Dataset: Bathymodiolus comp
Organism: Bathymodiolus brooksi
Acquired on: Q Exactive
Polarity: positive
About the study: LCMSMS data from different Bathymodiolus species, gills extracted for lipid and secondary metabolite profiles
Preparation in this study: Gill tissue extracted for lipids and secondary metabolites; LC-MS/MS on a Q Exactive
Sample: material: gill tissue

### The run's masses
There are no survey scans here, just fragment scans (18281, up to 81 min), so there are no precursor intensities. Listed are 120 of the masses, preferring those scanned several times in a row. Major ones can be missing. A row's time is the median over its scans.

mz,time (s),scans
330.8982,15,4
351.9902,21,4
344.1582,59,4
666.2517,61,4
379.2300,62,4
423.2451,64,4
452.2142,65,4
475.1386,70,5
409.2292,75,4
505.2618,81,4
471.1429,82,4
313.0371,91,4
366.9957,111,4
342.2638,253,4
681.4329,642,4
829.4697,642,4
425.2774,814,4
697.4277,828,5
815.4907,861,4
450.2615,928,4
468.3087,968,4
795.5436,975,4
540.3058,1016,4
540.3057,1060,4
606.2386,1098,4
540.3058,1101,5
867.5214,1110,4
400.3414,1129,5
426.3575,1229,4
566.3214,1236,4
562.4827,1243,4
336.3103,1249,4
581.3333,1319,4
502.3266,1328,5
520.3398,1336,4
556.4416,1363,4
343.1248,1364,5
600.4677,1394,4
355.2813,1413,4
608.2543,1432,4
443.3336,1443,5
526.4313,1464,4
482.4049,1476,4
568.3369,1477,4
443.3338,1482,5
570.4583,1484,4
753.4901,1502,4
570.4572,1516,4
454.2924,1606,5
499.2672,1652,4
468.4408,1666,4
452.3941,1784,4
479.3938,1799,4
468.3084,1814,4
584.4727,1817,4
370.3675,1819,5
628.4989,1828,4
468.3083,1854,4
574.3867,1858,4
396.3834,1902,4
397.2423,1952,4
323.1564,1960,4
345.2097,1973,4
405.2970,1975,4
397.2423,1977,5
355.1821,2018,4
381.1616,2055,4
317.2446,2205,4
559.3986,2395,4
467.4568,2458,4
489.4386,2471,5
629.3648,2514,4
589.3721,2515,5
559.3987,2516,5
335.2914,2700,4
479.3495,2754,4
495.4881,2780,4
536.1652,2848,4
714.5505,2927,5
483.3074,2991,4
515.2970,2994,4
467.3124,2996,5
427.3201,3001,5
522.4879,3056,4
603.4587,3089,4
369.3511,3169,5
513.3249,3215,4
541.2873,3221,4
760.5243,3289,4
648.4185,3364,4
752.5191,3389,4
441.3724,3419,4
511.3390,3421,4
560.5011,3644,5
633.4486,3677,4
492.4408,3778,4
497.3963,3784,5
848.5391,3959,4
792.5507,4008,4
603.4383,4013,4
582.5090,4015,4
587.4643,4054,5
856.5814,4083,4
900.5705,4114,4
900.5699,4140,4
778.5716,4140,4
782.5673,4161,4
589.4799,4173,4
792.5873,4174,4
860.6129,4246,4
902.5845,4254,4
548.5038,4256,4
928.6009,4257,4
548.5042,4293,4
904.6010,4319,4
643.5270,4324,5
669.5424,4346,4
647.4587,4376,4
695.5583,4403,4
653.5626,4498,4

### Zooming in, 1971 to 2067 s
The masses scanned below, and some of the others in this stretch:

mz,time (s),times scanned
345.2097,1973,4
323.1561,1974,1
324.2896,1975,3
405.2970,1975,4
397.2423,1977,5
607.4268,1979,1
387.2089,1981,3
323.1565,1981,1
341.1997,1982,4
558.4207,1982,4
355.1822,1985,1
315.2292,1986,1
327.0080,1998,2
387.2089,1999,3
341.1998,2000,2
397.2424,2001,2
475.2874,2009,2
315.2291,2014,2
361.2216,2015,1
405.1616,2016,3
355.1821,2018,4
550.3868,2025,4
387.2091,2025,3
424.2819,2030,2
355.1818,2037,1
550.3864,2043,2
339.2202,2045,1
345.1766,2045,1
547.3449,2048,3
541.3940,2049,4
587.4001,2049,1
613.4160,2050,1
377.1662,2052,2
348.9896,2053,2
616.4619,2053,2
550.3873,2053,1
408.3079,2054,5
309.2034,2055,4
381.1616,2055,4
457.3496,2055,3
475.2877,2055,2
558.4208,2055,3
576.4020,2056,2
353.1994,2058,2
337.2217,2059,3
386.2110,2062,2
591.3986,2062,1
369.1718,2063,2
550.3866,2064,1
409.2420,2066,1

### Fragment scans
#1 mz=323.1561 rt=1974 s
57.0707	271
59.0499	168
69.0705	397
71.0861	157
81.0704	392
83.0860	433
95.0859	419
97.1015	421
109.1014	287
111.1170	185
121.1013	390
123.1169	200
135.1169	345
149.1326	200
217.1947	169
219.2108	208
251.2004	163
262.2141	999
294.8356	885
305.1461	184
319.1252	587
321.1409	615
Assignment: Neutral losses: H2O to 305.1461. By mass alone: 135.1169 C10H15+, 123.1169 C9H15+, 121.1013 C9H13+, 111.1170 C8H15+, 109.1014 C8H13+, 97.1015 C7H13+, 95.0859 C7H11+, 83.0860 C6H11+, 81.0704 C6H9+, 71.0861 C5H11+, 69.0705 C5H9+. Formula: undetermined. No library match.

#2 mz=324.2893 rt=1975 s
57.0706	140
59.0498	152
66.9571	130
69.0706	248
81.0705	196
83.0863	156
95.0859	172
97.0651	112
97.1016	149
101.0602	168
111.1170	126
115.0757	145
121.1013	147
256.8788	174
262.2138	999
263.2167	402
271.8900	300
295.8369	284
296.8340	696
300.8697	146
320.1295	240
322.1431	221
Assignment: Best ion formula, uncertain: C20H38NO2+. Much of the strong signal is not assigned to this ion.

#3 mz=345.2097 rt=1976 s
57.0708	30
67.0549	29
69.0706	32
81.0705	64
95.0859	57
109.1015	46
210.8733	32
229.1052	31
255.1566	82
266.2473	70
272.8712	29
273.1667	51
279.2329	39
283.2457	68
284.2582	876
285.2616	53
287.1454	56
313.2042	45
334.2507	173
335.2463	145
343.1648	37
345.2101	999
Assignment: By mass alone: 109.1015 C8H13+, 95.0859 C7H11+, 81.0705 C6H9+. Formula: undetermined. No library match.

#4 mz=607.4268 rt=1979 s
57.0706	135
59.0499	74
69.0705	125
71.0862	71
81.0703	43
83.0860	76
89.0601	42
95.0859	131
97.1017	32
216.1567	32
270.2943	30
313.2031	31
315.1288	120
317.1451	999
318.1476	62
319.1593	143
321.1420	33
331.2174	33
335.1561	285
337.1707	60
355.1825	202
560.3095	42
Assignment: By mass alone: 95.0859 C7H11+, 83.0860 C6H11+, 71.0862 C5H11+, 69.0705 C5H9+. Formula: undetermined. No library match.

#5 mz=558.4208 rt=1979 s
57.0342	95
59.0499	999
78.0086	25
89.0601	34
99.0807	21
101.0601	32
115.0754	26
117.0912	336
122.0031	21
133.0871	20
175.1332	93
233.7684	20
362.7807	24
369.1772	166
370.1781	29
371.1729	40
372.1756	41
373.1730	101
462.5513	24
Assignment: [M+NH4]+ of C27H56O10; best candidate, uncertain: PPG (9), CC(O)COC(C)COC(C)COC(C)COC(C)COC(C)COC(C)COC(C)COC(C)CO. Confidence 0.57. Class: Organooxygen compounds.
Peak assignments: 175.1332 C9H19O3+; 117.0912 C6H13O2+; 59.0499 C3H7O+; 57.0342 C3H5O+
Structure candidates for C27H56O10 [M+NH4]+, most likely first: PPG (9), CC(O)COC(C)COC(C)COC(C)COC(C)COC(C)COC(C)COC(C)COC(C)CO: 57%; other: 43%

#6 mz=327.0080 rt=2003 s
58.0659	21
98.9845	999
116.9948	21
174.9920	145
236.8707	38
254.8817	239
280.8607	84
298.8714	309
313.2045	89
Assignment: Best ion formula, uncertain: C9H19Cl3O4P+. Confidence 0.66. Class: Organic phosphoric acids and derivatives.
Structure candidates for C9H18Cl3O4P [M+H]+, most likely first: Tris(1-chloro-2-propyl)phosphate, CC(CCl)OP(=O)(OC(C)CCl)OC(C)CCl: 22%; other: 78%

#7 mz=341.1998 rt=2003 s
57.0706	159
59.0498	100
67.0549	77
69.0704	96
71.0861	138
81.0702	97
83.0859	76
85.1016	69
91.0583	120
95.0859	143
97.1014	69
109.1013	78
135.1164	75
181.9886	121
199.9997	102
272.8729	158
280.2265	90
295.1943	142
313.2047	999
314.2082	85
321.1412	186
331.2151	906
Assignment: Neutral losses: CH2O2 to 295.1943. By mass alone: 109.1013 C8H13+, 97.1014 C7H13+, 95.0859 C7H11+, 85.1016 C6H13+, 83.0859 C6H11+, 81.0702 C6H9+, 71.0861 C5H11+, 69.0704 C5H9+, 67.0549 C5H7+, 59.0498 C3H7O+. Formula: undetermined. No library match.

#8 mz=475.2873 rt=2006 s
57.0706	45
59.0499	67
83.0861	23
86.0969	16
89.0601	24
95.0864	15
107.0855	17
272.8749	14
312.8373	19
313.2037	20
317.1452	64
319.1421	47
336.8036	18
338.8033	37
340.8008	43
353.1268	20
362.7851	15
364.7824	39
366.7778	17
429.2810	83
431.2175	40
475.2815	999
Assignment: By mass alone: 107.0855 C8H11+, 89.0601 C4H9O2+, 86.0969 C5H12N+, 83.0861 C6H11+. Commonly read as 89.0601 (polyethylene glycol unit), 86.0969 (leucine or isoleucine immonium), though other structures fit. Formula: undetermined. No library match.

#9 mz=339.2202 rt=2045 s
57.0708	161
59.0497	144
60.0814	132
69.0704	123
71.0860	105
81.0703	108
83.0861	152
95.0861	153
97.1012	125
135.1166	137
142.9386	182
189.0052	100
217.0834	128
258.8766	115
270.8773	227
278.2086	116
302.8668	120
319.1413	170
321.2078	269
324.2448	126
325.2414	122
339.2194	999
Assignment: By mass alone: 97.1012 C7H13+, 95.0861 C7H11+, 83.0861 C6H11+, 81.0703 C6H9+, 71.0860 C5H11+, 69.0704 C5H9+, 60.0814 C3H10N+, 59.0497 C3H7O+. Formula: undetermined. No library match.

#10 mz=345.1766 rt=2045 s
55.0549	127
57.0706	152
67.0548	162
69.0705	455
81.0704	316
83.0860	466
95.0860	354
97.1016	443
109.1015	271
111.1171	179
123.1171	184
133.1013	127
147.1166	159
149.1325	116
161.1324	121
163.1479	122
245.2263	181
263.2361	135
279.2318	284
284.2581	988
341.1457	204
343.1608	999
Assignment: By mass alone: 161.1324 C12H17+, 149.1325 C11H17+, 133.1013 C10H13+, 123.1171 C9H15+, 111.1171 C8H15+, 109.1015 C8H13+, 97.1016 C7H13+, 95.0860 C7H11+, 83.0860 C6H11+, 81.0704 C6H9+, 69.0705 C5H9+, 67.0548 C5H7+, 55.0549 C4H7+. Formula: undetermined. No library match.

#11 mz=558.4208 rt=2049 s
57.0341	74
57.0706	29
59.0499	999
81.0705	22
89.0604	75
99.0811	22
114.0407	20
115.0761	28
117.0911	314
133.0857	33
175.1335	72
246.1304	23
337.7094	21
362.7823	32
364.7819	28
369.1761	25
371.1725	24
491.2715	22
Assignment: [M+NH4]+ of C27H56O10; best candidate, uncertain: PPG (9), CC(O)COC(C)COC(C)COC(C)COC(C)COC(C)COC(C)COC(C)COC(C)CO. Confidence 0.58. Class: Organooxygen compounds.
Peak assignments: 175.1335 C9H19O3+; 117.0911 C6H13O2+; 89.0604 C4H9O2+; 59.0499 C3H7O+; 57.0341 C3H5O+
Structure candidates for C27H56O10 [M+NH4]+, most likely first: PPG (9), CC(O)COC(C)COC(C)COC(C)COC(C)COC(C)COC(C)COC(C)COC(C)CO: 58%; other: 42%

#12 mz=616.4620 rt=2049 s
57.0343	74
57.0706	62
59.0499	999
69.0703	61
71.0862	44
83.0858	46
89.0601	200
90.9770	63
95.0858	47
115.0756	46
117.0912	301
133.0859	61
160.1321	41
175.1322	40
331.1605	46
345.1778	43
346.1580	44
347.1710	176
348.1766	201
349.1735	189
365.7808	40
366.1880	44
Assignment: [M+NH4]+ of C30H62O11; best candidate, uncertain: PPG (10), CC(O)COC(C)COC(C)COC(C)COC(C)COC(C)COC(C)COC(C)COC(C)COC(C)CO. Confidence 0.65. Class: Organooxygen compounds.
Peak assignments: 331.1605 C12H27O10+; 133.0859 C6H13O3+; 117.0912 C6H13O2+; 115.0756 C6H11O2+; 95.0858 C7H11+; 89.0601 C4H9O2+; 83.0858 C6H11+; 71.0862 C5H11+; 69.0703 C5H9+; 59.0499 C3H7O+; 57.0706 C4H9+; 57.0343 C3H5O+
Structure candidates for C30H62O11 [M+NH4]+, most likely first: PPG (10), CC(O)COC(C)COC(C)COC(C)COC(C)COC(C)COC(C)COC(C)COC(C)COC(C)CO: 65%; CC(O)COC(C)COC(C)COC(C)COC(C)COCC(C)OCC(C)OCC(C)OCC(C)OCC(C)O: 3%; other: 32%

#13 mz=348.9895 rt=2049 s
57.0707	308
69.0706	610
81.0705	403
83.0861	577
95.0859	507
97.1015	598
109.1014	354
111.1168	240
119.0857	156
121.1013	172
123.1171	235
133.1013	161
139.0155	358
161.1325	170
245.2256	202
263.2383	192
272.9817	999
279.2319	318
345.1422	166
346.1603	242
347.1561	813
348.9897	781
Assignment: Ion C9H18Cl3NaO4P+, likely [M+Na]+ of C9H18Cl3O4P; structure open. Confidence 0.78.
Peak assignments: 348.9897 precursor; 123.1171 C9H15+; 121.1013 C9H13+; 119.0857 C9H11+; 111.1168 C8H15+; 109.1014 C8H13+; 97.1015 C7H13+; 95.0859 C7H11+; 83.0861 C6H11+; 81.0705 C6H9+; 69.0706 C5H9+; 57.0707 C4H9+
Structure candidates for C9H18Cl3O4P [M+Na]+, most likely first: Tris(1-chloro-2-propyl)phosphate, CC(CCl)OP(=O)(OC(C)CCl)OC(C)CCl: 10%; Tris(3-chloropropyl) phosphate, O=P(OCCCCl)(OCCCCl)OCCCCl: 3%; other: 87%

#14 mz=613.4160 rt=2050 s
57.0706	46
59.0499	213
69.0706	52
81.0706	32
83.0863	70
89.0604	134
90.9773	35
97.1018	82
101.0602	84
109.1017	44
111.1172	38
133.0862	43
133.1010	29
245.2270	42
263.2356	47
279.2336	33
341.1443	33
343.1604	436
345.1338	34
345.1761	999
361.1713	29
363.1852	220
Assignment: By mass alone: 101.0602 C5H9O2+, 97.1018 C7H13+, 89.0604 C4H9O2+, 83.0863 C6H11+, 69.0706 C5H9+. Formula: undetermined. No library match.

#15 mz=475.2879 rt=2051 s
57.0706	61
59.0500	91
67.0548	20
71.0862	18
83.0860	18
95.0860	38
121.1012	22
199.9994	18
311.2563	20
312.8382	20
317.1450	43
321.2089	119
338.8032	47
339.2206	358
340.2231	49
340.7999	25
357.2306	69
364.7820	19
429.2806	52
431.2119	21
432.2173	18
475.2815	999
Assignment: By mass alone: 121.1012 C9H13+, 95.0860 C7H11+, 83.0860 C6H11+, 71.0862 C5H11+, 67.0548 C5H7+, 57.0706 C4H9+. Formula: undetermined. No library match.

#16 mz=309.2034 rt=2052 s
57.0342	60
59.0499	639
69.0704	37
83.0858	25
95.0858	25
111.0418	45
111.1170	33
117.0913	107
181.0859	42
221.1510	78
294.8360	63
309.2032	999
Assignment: [M+Na]+ of C16H30O4; best candidate, uncertain: 2,2,4-Trimethyl-1,3-pentadienol diisobutyrate, CC(C)C(=O)OCC(C)(C)C(OC(=O)C(C)C)C(C)C. Confidence 0.52.
Peak assignments: 309.2032 precursor; 221.1510 C12H22NaO2+ (C4H8O2 lost); 117.0913 C6H13O2+; 111.1170 C8H15+; 111.0418 C4H8NaO2+; 69.0704 C5H9+; 59.0499 C3H7O+; 57.0342 C3H5O+
Structure candidates for C16H30O4 [M+Na]+, most likely first: 2,2,4-Trimethyl-1,3-pentadienol diisobutyrate, CC(C)C(=O)OCC(C)(C)C(OC(=O)C(C)C)C(C)C: 52%; other: 48%

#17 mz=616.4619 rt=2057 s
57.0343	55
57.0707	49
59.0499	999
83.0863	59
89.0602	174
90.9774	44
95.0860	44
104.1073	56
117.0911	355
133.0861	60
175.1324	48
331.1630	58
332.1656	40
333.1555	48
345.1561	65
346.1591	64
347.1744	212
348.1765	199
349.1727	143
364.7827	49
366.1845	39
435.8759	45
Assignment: [M+NH4]+ of C30H62O11; best candidate, uncertain: PPG (10), CC(O)COC(C)COC(C)COC(C)COC(C)COC(C)COC(C)COC(C)COC(C)COC(C)CO. Confidence 0.65. Class: Organooxygen compounds.
Peak assignments: 333.1555 C15H25O8+; 175.1324 C9H19O3+; 133.0861 C6H13O3+; 117.0911 C6H13O2+; 95.0860 C7H11+; 89.0602 C4H9O2+; 83.0863 C6H11+; 59.0499 C3H7O+; 57.0707 C4H9+; 57.0343 C3H5O+
Structure candidates for C30H62O11 [M+NH4]+, most likely first: PPG (10), CC(O)COC(C)COC(C)COC(C)COC(C)COC(C)COC(C)COC(C)COC(C)COC(C)CO: 65%; CC(O)COC(C)COC(C)COC(C)COC(C)COCC(C)OCC(C)OCC(C)OCC(C)OCC(C)O: 3%; other: 32%

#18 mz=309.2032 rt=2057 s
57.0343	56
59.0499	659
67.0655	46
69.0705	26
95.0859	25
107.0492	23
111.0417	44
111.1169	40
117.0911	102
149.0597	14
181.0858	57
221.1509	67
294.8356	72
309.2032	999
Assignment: [M+Na]+ of C16H30O4; best candidate, uncertain: 2,2,4-Trimethyl-1,3-pentadienol diisobutyrate, CC(C)C(=O)OCC(C)(C)C(OC(=O)C(C)C)C(C)C. Confidence 0.52.
Peak assignments: 309.2032 precursor; 221.1509 C12H22NaO2+ (C4H8O2 lost); 117.0911 C6H13O2+; 111.1169 C8H15+; 111.0417 C4H8NaO2+; 59.0499 C3H7O+; 57.0343 C3H5O+
Structure candidates for C16H30O4 [M+Na]+, most likely first: 2,2,4-Trimethyl-1,3-pentadienol diisobutyrate, CC(C)C(=O)OCC(C)(C)C(OC(=O)C(C)C)C(C)C: 52%; other: 48%

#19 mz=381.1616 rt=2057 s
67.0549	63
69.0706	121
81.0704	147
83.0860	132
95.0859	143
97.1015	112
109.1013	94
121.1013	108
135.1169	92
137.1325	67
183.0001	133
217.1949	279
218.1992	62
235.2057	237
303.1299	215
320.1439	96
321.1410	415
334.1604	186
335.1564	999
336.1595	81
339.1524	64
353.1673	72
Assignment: Neutral losses: CH2O2 to 335.1564, C2H4O2 to 321.1410. By mass alone: 137.1325 C10H17+, 135.1169 C10H15+, 121.1013 C9H13+, 109.1013 C8H13+, 97.1015 C7H13+, 95.0859 C7H11+, 83.0860 C6H11+, 81.0704 C6H9+, 69.0706 C5H9+, 67.0549 C5H7+. Formula candidates: C13H25N4O9+, score 0.27; C22H22FN2O3+, score 0.13. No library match.

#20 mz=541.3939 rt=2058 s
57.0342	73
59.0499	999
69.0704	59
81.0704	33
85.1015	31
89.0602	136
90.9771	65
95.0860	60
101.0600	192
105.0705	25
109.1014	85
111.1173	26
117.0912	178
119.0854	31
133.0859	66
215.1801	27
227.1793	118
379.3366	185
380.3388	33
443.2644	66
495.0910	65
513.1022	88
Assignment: [M+H]+ of C27H56O10; best candidate, uncertain: PPG (9), CC(O)COC(C)COC(C)COC(C)COC(C)COC(C)COC(C)COC(C)COC(C)CO. Confidence 0.59. Class: Organooxygen compounds.
Peak assignments: 227.1793 C17H23+; 133.0859 C6H13O3+; 117.0912 C6H13O2+; 109.1014 C8H13+; 101.0600 C5H9O2+; 95.0860 C7H11+; 89.0602 C4H9O2+; 69.0704 C5H9+; 59.0499 C3H7O+; 57.0342 C3H5O+
Structure candidates for C27H56O10 [M+H]+, most likely first: PPG (9), CC(O)COC(C)COC(C)COC(C)COC(C)COC(C)COC(C)COC(C)COC(C)CO: 59%; other: 41%

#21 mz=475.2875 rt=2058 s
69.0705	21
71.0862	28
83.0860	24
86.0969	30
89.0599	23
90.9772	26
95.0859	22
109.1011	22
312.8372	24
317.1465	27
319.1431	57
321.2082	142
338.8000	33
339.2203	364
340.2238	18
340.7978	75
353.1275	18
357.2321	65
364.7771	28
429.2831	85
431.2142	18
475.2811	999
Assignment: Neutral losses: CH2O2 to 429.2831. By mass alone: 109.1011 C8H13+, 95.0859 C7H11+, 89.0599 C4H9O2+, 86.0969 C5H12N+, 83.0860 C6H11+, 71.0862 C5H11+, 69.0705 C5H9+. Formula: undetermined. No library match.

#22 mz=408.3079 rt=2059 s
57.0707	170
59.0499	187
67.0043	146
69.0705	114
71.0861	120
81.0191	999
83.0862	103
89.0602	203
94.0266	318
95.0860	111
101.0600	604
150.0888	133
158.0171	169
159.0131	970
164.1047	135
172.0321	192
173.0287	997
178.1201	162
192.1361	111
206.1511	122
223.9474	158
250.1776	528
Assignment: By mass alone: 101.0600 C5H9O2+, 95.0860 C7H11+, 89.0602 C4H9O2+, 83.0862 C6H11+, 71.0861 C5H11+, 69.0705 C5H9+. Commonly read as 89.0602 (polyethylene glycol unit), though other structures fit. Formula: undetermined. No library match.

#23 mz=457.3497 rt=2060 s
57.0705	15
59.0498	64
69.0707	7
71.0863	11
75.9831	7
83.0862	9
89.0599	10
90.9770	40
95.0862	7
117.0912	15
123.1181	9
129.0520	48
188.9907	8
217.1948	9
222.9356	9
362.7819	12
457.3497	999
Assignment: By mass alone: 117.0912 C6H13O2+, 95.0862 C7H11+, 89.0599 C4H9O2+, 83.0862 C6H11+, 71.0863 C5H11+, 59.0498 C3H7O+, 57.0705 C4H9+. Commonly read as 89.0599 (polyethylene glycol unit), though other structures fit. Formula: undetermined. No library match.

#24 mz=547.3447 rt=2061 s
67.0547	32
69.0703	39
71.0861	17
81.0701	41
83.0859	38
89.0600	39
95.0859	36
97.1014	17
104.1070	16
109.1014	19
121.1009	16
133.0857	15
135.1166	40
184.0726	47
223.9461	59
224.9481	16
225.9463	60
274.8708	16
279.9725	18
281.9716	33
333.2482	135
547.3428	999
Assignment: By mass alone: 109.1014 C8H13+, 104.1070 C5H14NO+, 97.1014 C7H13+, 95.0859 C7H11+, 89.0600 C4H9O2+, 83.0859 C6H11+, 81.0701 C6H9+, 71.0861 C5H11+, 69.0703 C5H9+, 67.0547 C5H7+. Commonly read as 89.0600 (polyethylene glycol unit), though other structures fit. Formula: undetermined. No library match.

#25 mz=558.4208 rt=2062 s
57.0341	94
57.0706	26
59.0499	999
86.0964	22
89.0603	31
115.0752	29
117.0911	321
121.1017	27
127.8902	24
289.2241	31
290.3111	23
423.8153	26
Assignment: [M+NH4]+ of C27H56O10; best candidate, uncertain: PPG (9), CC(O)COC(C)COC(C)COC(C)COC(C)COC(C)COC(C)COC(C)COC(C)CO. Confidence 0.58. Class: Organooxygen compounds.
Peak assignments: 117.0911 C6H13O2+; 59.0499 C3H7O+; 57.0341 C3H5O+
Structure candidates for C27H56O10 [M+NH4]+, most likely first: PPG (9), CC(O)COC(C)COC(C)COC(C)COC(C)COC(C)COC(C)COC(C)COC(C)CO: 58%; other: 42%

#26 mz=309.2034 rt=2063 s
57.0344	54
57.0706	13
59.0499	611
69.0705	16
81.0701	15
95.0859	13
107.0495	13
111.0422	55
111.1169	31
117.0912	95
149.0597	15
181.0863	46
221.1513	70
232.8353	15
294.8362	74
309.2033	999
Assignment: [M+Na]+ of C16H30O4; best candidate, uncertain: 2,2,4-Trimethyl-1,3-pentadienol diisobutyrate, CC(C)C(=O)OCC(C)(C)C(OC(=O)C(C)C)C(C)C. Confidence 0.52.
Peak assignments: 309.2033 precursor; 221.1513 C12H22NaO2+ (C4H8O2 lost); 117.0912 C6H13O2+; 111.1169 C8H15+; 111.0422 C4H8NaO2+; 59.0499 C3H7O+; 57.0344 C3H5O+
Structure candidates for C16H30O4 [M+Na]+, most likely first: 2,2,4-Trimethyl-1,3-pentadienol diisobutyrate, CC(C)C(=O)OCC(C)(C)C(OC(=O)C(C)C)C(C)C: 52%; other: 48%

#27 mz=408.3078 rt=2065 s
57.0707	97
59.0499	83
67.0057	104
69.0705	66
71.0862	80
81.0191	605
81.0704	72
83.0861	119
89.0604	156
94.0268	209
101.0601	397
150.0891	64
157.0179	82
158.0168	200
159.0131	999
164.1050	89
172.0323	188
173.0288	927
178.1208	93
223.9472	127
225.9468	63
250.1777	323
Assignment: By mass alone: 101.0601 C5H9O2+, 89.0604 C4H9O2+, 83.0861 C6H11+, 81.0704 C6H9+, 71.0862 C5H11+, 69.0705 C5H9+. Commonly read as 89.0604 (polyethylene glycol unit), though other structures fit. Formula: undetermined. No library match.

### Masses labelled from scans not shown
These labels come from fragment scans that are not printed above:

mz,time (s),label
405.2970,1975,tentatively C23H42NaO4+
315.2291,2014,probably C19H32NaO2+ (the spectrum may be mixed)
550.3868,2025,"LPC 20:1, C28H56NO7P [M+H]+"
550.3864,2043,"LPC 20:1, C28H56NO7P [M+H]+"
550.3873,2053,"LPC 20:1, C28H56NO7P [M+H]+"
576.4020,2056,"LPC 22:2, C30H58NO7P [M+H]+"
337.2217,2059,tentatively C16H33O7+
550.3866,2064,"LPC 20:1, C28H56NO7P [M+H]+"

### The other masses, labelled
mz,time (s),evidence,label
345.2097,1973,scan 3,unassigned
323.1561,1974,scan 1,unassigned
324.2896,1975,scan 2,tentatively C20H38NO2+ (the spectrum may be mixed)
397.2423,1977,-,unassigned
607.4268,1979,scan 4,unassigned
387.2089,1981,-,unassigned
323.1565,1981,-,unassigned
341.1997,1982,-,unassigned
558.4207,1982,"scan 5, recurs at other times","tentatively PPG (9), C27H56O10 [M+NH4]+, usually a lab contaminant (perhaps background, or a peak's tail)"
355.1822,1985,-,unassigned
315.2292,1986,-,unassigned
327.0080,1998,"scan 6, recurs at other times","tentatively C9H19Cl3O4P+ (perhaps background, or a peak's tail)"
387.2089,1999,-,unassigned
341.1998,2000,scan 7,unassigned
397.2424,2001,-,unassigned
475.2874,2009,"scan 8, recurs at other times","unassigned (perhaps background, or a peak's tail)"
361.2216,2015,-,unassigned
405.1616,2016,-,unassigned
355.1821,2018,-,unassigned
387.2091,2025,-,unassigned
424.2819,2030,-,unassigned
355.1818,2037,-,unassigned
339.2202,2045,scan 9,unassigned
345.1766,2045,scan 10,unassigned
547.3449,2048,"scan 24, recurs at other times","unassigned (perhaps background, or a peak's tail)"
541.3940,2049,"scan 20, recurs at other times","tentatively PPG (9), C27H56O10 [M+H]+, usually a lab contaminant (perhaps background, or a peak's tail)"
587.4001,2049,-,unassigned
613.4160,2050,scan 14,unassigned
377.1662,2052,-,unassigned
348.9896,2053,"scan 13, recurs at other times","probably C9H18Cl3O4P [M+Na]+ (perhaps background, or a peak's tail)"
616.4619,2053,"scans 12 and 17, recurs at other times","tentatively PPG (10), C30H62O11 [M+NH4]+, usually a lab contaminant (perhaps background, or a peak's tail)"
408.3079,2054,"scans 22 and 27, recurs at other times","unassigned (perhaps background, or a peak's tail)"
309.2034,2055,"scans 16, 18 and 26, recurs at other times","tentatively 2,2,4-Trimethyl-1,3-pentadienol diisobutyrate, C16H30O4 [M+Na]+, usually a lab contaminant (perhaps background, or a peak's tail)"
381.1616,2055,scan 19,unassigned
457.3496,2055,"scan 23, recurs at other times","unassigned (perhaps background, or a peak's tail)"
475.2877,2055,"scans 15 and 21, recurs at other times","unassigned (perhaps background, or a peak's tail)"
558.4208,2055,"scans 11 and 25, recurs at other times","tentatively PPG (9), C27H56O10 [M+NH4]+, usually a lab contaminant (perhaps background, or a peak's tail)"
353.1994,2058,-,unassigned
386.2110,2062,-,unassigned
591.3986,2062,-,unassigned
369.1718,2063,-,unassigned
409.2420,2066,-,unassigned